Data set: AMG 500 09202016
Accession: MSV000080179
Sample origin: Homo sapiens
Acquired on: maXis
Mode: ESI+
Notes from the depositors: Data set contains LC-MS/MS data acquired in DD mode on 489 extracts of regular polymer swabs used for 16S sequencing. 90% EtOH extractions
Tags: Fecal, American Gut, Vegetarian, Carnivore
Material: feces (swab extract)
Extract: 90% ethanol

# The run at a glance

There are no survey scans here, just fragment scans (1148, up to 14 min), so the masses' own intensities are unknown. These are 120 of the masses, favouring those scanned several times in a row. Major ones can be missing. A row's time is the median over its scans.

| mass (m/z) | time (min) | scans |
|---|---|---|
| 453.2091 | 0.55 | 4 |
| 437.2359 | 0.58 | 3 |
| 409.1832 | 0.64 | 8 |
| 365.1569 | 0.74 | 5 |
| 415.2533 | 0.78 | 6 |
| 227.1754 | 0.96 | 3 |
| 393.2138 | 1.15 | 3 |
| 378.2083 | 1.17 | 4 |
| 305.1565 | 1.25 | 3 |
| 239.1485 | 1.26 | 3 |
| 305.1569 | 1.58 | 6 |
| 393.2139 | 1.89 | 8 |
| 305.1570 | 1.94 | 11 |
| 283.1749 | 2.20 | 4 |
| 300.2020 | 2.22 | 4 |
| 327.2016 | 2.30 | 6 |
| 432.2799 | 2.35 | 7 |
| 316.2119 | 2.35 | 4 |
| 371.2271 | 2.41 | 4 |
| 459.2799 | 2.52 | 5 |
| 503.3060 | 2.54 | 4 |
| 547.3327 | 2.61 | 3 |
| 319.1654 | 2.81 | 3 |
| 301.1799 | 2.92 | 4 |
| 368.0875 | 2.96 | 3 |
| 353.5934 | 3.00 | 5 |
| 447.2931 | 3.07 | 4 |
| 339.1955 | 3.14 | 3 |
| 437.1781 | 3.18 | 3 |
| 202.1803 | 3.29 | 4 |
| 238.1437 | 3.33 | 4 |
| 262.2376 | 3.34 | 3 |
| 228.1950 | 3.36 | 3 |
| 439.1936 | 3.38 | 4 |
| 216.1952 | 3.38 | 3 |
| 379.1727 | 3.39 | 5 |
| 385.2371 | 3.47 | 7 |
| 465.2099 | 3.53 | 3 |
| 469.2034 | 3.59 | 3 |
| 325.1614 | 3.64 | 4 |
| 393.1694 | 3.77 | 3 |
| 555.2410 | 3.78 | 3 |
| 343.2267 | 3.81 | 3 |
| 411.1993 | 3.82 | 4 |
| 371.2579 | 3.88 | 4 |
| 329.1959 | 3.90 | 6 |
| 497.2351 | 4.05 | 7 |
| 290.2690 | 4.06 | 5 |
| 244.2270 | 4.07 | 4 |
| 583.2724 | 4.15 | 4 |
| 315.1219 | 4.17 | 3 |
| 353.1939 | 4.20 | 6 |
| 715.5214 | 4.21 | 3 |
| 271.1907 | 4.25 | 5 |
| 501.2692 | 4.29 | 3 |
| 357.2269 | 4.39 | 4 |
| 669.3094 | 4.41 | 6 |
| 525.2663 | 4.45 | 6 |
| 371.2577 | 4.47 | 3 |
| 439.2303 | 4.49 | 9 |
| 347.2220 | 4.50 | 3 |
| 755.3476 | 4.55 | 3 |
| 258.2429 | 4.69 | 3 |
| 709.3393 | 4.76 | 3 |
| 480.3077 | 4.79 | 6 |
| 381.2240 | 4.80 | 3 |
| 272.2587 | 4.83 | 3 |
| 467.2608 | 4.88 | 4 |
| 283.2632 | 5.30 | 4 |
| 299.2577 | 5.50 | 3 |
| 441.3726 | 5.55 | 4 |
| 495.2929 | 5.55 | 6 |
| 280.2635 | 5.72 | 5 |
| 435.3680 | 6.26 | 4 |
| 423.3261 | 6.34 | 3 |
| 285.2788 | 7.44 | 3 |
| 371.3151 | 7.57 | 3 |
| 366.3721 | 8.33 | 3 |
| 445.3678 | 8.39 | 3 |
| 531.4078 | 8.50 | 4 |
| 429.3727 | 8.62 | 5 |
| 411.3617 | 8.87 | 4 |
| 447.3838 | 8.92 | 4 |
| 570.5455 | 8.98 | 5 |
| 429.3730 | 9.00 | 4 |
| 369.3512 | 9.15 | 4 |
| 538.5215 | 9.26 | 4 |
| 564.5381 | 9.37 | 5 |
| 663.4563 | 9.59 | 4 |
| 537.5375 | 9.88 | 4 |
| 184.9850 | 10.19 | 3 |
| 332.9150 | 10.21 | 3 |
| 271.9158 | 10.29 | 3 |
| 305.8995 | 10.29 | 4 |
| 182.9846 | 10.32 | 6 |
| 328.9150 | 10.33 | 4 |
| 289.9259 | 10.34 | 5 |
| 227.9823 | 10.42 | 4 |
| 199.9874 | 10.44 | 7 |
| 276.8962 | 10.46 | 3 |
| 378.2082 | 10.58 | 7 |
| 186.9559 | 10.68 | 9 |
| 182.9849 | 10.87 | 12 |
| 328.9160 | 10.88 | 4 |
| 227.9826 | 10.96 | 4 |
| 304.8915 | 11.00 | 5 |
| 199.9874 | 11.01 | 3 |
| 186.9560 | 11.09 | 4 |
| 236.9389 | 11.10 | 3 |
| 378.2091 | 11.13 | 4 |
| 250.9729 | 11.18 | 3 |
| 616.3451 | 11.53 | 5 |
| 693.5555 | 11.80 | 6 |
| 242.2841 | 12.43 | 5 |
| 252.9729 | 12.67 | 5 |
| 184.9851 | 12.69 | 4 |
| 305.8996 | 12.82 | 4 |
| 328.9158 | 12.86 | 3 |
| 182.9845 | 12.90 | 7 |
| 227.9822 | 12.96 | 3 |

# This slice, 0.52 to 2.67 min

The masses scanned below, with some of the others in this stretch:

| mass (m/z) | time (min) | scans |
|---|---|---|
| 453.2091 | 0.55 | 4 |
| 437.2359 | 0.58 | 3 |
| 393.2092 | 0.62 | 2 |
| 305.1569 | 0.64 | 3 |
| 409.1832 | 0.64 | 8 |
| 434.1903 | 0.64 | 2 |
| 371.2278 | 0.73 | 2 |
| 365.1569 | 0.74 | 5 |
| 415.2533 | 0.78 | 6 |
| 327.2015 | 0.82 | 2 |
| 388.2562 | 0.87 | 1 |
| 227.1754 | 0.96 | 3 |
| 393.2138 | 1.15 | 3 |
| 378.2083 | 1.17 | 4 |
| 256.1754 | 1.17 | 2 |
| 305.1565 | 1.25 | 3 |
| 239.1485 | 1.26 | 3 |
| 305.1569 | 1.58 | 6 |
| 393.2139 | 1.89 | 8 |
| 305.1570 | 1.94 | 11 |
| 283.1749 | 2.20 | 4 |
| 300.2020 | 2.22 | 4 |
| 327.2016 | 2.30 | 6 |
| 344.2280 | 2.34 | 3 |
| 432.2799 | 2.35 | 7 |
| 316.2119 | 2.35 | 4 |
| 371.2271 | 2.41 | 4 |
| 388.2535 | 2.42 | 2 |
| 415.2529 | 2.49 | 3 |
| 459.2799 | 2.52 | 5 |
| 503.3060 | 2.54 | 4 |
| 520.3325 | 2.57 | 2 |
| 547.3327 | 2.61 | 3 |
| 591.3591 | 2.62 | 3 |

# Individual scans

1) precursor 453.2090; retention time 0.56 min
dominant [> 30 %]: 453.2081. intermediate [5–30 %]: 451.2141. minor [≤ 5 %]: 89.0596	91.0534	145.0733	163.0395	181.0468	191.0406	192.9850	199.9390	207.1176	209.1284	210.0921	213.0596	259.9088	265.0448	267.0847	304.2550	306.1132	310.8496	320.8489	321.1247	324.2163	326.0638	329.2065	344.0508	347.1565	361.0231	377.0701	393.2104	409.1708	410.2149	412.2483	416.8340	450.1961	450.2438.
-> Fragments with one fitting formula: 91.0534 C7H7+, 89.0596 C4H9O2+. No confident formula. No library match.

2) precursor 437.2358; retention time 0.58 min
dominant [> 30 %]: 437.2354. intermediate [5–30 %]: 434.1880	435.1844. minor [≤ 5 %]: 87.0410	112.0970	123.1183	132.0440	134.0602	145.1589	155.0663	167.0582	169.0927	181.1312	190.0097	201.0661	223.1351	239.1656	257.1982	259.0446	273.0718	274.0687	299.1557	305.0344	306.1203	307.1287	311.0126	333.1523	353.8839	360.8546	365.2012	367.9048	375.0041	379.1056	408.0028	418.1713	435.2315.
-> Ion formula probably C18H38NaO10+. Another ion of the same compound would help confirm this.

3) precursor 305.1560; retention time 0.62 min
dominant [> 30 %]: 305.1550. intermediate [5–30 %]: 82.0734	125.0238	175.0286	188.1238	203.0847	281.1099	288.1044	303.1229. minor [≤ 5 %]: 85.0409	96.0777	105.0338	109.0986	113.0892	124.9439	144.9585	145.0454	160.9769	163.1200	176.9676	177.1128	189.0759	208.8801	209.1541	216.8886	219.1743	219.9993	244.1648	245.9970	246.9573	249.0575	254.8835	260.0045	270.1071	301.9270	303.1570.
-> The ion is C12H26NaO7+. Another ion of the same compound would help confirm this.

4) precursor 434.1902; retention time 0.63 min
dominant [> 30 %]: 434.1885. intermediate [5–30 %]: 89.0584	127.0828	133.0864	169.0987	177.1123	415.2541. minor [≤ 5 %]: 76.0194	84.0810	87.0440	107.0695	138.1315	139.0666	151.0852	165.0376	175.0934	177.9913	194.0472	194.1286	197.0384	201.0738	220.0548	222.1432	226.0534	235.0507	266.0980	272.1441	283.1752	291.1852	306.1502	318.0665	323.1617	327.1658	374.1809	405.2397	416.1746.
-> Fragments with one fitting formula: 107.0695 C4H11O3+, 89.0584 C4H9O2+, 87.0440 C4H7O2+, 84.0810 C5H10N+. Commonly read as 89.0584 (polyethylene glycol unit), 84.0810 (lysine or pipecolate immonium), though other structures fit. No confident formula. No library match.

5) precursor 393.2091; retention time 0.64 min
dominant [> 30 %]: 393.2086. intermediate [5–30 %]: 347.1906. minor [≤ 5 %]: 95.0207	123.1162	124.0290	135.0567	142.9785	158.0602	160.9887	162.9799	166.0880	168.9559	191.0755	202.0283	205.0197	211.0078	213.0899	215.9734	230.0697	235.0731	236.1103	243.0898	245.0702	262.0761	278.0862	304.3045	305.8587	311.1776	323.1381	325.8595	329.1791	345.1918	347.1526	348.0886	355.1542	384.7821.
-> Ion formula probably C16H34NaO9+. Another ion of the same compound would help confirm this.

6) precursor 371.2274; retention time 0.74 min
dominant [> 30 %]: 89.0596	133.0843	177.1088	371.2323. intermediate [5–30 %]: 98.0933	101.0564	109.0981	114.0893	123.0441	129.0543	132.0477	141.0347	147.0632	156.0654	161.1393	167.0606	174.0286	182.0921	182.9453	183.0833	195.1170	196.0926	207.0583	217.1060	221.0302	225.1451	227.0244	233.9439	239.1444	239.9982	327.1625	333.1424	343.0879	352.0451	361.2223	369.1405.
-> Ion formula probably C16H35O9+. Much of the strong signal is not assigned to this ion.

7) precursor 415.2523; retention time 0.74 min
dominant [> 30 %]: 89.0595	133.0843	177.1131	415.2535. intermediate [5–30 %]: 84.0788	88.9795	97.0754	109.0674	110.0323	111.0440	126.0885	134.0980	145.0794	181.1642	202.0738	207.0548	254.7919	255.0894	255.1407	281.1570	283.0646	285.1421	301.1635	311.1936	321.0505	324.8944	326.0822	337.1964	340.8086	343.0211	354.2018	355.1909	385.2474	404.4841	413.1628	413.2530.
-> Fragments with one fitting formula: 111.0440 C6H7O2+, 97.0754 C5H9N2+, 89.0595 C4H9O2+. Commonly read as 89.0595 (polyethylene glycol unit), though other structures fit. No confident formula. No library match.

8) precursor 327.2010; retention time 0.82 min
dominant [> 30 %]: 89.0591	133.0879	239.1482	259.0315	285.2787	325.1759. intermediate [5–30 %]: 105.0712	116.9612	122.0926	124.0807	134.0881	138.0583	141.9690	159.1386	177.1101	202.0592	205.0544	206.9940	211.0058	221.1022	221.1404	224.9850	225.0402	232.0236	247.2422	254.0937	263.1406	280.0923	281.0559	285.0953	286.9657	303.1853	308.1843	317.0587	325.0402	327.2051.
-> Ion formula probably C14H31O8+. Much of the strong signal is not assigned to this ion.

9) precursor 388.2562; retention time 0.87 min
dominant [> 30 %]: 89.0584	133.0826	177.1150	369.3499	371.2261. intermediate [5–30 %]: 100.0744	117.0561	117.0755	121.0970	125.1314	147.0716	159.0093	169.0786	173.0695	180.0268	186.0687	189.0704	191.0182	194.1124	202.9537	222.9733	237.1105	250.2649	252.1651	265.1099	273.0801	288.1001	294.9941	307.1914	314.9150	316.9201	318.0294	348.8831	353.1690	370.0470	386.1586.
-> Ion formula probably C20H35N3NaO3+.

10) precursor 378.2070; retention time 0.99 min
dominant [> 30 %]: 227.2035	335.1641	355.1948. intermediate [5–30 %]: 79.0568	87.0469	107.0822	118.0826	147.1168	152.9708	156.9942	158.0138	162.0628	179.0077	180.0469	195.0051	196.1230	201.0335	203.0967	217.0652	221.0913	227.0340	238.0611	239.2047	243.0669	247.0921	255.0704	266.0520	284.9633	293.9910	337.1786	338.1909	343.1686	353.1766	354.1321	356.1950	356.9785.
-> Losses from the precursor: H2O + NH3 to 343.1686. Fragments with one fitting formula: 147.1168 C11H15+. No confident formula. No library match.

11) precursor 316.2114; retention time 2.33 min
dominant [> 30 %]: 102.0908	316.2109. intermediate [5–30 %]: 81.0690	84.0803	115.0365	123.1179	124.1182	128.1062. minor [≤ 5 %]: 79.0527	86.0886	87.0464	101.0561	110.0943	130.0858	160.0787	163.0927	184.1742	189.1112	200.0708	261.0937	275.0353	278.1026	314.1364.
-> Ion formula probably C16H30NO5+.
Candidates for C16H29NO5 [M+H]+, with the chance of each: COC(=O)CCC(=O)OCCN1C(C)(C)CC(O)CC1(C)C, p=21%; none of these, p=79%
Peaks: 81.0690 C6H9+; 84.0803 C5H10N+; 102.0908 C5H12NO+; 128.1062 C7H14NO+; 130.0858 C6H12NO2+; 189.1112 C9H17O4+; 316.2109 C16H30NO5+ (precursor)

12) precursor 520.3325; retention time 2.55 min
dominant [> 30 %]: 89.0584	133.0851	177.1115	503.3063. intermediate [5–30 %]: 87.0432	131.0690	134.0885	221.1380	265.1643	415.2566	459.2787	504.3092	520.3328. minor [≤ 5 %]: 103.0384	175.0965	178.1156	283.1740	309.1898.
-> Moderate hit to undecaethylene glycol, OCCOCCOCCOCCOCCOCCOCCOCCOCCOCCOCCO; C22H46O12 as [M+NH4]+. The formula is firmer than the structure.
Peaks: 87.0432 C4H7O2+; 89.0584 C4H9O2+; 131.0690 C6H11O3+; 133.0851 C6H13O3+; 175.0965 C8H15O4+; 177.1115 C8H17O4+; 221.1380 C10H21O5+; 503.3063 C22H47O12+; 520.3328 C22H50NO12+ (precursor)

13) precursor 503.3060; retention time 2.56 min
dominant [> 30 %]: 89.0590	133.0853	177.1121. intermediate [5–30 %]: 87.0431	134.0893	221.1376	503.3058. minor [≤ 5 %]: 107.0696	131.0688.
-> Appears at about the same time as scan 12, and the two masses fit one molecule, C22H46O12, as [M+NH4]+ there and [M+H]+ here. Neutral formula C22H46O12 ([M+H]+); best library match undecaethylene glycol, SMILES OCCOCCOCCOCCOCCOCCOCCOCCOCCOCCOCCO.
Peaks: 87.0431 C4H7O2+; 89.0590 C4H9O2+ (piece *CCOCCO); 107.0696 C4H11O3+ (piece *OCCOCCO); 131.0688 C6H11O3+; 133.0853 C6H13O3+ (piece *CCOCCOCCO); 177.1121 C8H17O4+ (piece *CCOCCOCCOCCO); 221.1376 C10H21O5+ (piece *CCOCCOCCOCCOCCO); 503.3058 C22H47O12+ (precursor)

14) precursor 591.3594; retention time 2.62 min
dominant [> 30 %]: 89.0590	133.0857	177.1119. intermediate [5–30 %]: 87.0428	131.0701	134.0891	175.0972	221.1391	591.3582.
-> [M+H]+ of HO-PEG13-OH (C26H54O14); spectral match. OCCOCCOCCOCCOCCOCCOCCOCCOCCOCCOCCOCCOCCO Regioisomers cannot be ruled out by MS2.
Peaks: 87.0428 C4H7O2+; 89.0590 C4H9O2+ (piece *CCOCCO); 131.0701 C6H11O3+; 133.0857 C6H13O3+ (piece *CCOCCOCCO); 177.1119 C8H17O4+ (piece *CCOCCOCCOCCO); 591.3582 C26H55O14+ (precursor)

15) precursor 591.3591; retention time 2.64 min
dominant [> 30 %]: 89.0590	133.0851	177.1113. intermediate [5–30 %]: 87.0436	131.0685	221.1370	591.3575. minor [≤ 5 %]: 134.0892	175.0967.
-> Level 2: HO-PEG13-OH | C26H54O14 | [M+H]+ | O(CCOCCOCCO)CCOCCOCCOCCOCCOCCOCCOCCOCCOCCO Isomers are not excluded.
Peaks: 87.0436 C4H7O2+; 89.0590 C4H9O2+ (piece *CCOCCO); 133.0851 C6H13O3+ (piece *CCOCCOCCO); 175.0967 C8H15O4+; 177.1113 C8H17O4+ (piece *CCOCCOCCOCCO); 221.1370 C10H21O5+ (piece *CCOCCOCCOCCOCCO); 591.3575 C26H55O14+ (precursor)

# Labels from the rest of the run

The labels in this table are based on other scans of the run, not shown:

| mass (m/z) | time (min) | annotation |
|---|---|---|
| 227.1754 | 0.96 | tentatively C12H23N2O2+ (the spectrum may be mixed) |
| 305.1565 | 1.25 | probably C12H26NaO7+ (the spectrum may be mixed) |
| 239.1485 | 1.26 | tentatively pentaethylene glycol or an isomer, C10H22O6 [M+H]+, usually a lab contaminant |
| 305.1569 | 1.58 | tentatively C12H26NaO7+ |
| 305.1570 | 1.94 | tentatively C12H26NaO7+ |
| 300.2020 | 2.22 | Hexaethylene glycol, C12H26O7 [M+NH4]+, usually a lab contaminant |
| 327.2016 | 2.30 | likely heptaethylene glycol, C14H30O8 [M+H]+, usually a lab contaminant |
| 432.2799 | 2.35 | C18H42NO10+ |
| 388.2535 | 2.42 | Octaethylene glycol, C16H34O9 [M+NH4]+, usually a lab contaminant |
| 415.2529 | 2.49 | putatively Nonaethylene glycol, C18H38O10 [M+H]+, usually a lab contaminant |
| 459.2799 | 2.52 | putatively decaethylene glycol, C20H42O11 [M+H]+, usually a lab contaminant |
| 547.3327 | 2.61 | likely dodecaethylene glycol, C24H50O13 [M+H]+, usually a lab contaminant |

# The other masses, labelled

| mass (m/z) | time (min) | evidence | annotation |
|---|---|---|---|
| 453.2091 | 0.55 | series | likely a PEG-type polymer or detergent, in a series with steps of C2H4O |
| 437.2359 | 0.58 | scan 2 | tentatively C18H38NaO10+ |
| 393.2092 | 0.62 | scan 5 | tentatively C16H34NaO9+ |
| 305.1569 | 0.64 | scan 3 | probably C12H26NaO7+ |
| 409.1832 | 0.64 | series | likely a PEG-type polymer or detergent, in a series with steps of C2H4O |
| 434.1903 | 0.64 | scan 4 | not assigned |
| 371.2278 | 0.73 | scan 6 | tentatively C16H35O9+ (the spectrum may be mixed) |
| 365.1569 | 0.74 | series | likely a PEG-type polymer or detergent, in a series with steps of C2H4O |
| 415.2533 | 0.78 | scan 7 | not assigned |
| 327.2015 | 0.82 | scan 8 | tentatively C14H31O8+ (the spectrum may be mixed) |
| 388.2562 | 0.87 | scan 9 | tentatively C20H35N3NaO3+ |
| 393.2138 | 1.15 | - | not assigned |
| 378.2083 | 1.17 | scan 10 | not assigned |
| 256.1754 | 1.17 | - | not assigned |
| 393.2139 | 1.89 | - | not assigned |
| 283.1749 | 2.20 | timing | probably [M+H]+ of the molecule that gives 300.2020 (Hexaethylene glycol), usually a lab contaminant |
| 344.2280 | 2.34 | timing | probably [M+NH4]+ of the molecule that gives 327.2016 (likely heptaethylene glycol), usually a lab contaminant |
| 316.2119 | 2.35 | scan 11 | tentatively C16H30NO5+ |
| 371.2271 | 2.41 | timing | probably [M+H]+ of the molecule that gives 388.2535 (Octaethylene glycol), usually a lab contaminant |
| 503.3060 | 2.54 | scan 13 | putatively undecaethylene glycol, C22H46O12 [M+H]+, usually a lab contaminant |
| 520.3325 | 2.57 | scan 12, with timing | probably [M+NH4]+ of the molecule that gives 503.3060 (putatively undecaethylene glycol), usually a lab contaminant |
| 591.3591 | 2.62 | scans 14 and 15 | putatively HO-PEG13-OH, C26H54O14 [M+H]+, usually a lab contaminant |

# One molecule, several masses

- At 2.22 min, 2 masses probably come from one molecule, Hexaethylene glycol (C12H26O7), usually a lab contaminant: 300.2020 [M+NH4]+ and 283.1749 [M+H]+.
- At 2.30 min, 2 masses probably come from one molecule, likely heptaethylene glycol (C14H30O8), usually a lab contaminant: 327.2016 [M+H]+ and 344.2280 [M+NH4]+.
- At 2.42 min, 2 masses probably come from one molecule, Octaethylene glycol (C16H34O9), usually a lab contaminant: 388.2535 [M+NH4]+ and 371.2271 [M+H]+.
- At 2.54 min, 2 masses probably come from one molecule, putatively undecaethylene glycol (C22H46O12), usually a lab contaminant: 503.3060 [M+H]+ and 520.3325 [M+NH4]+.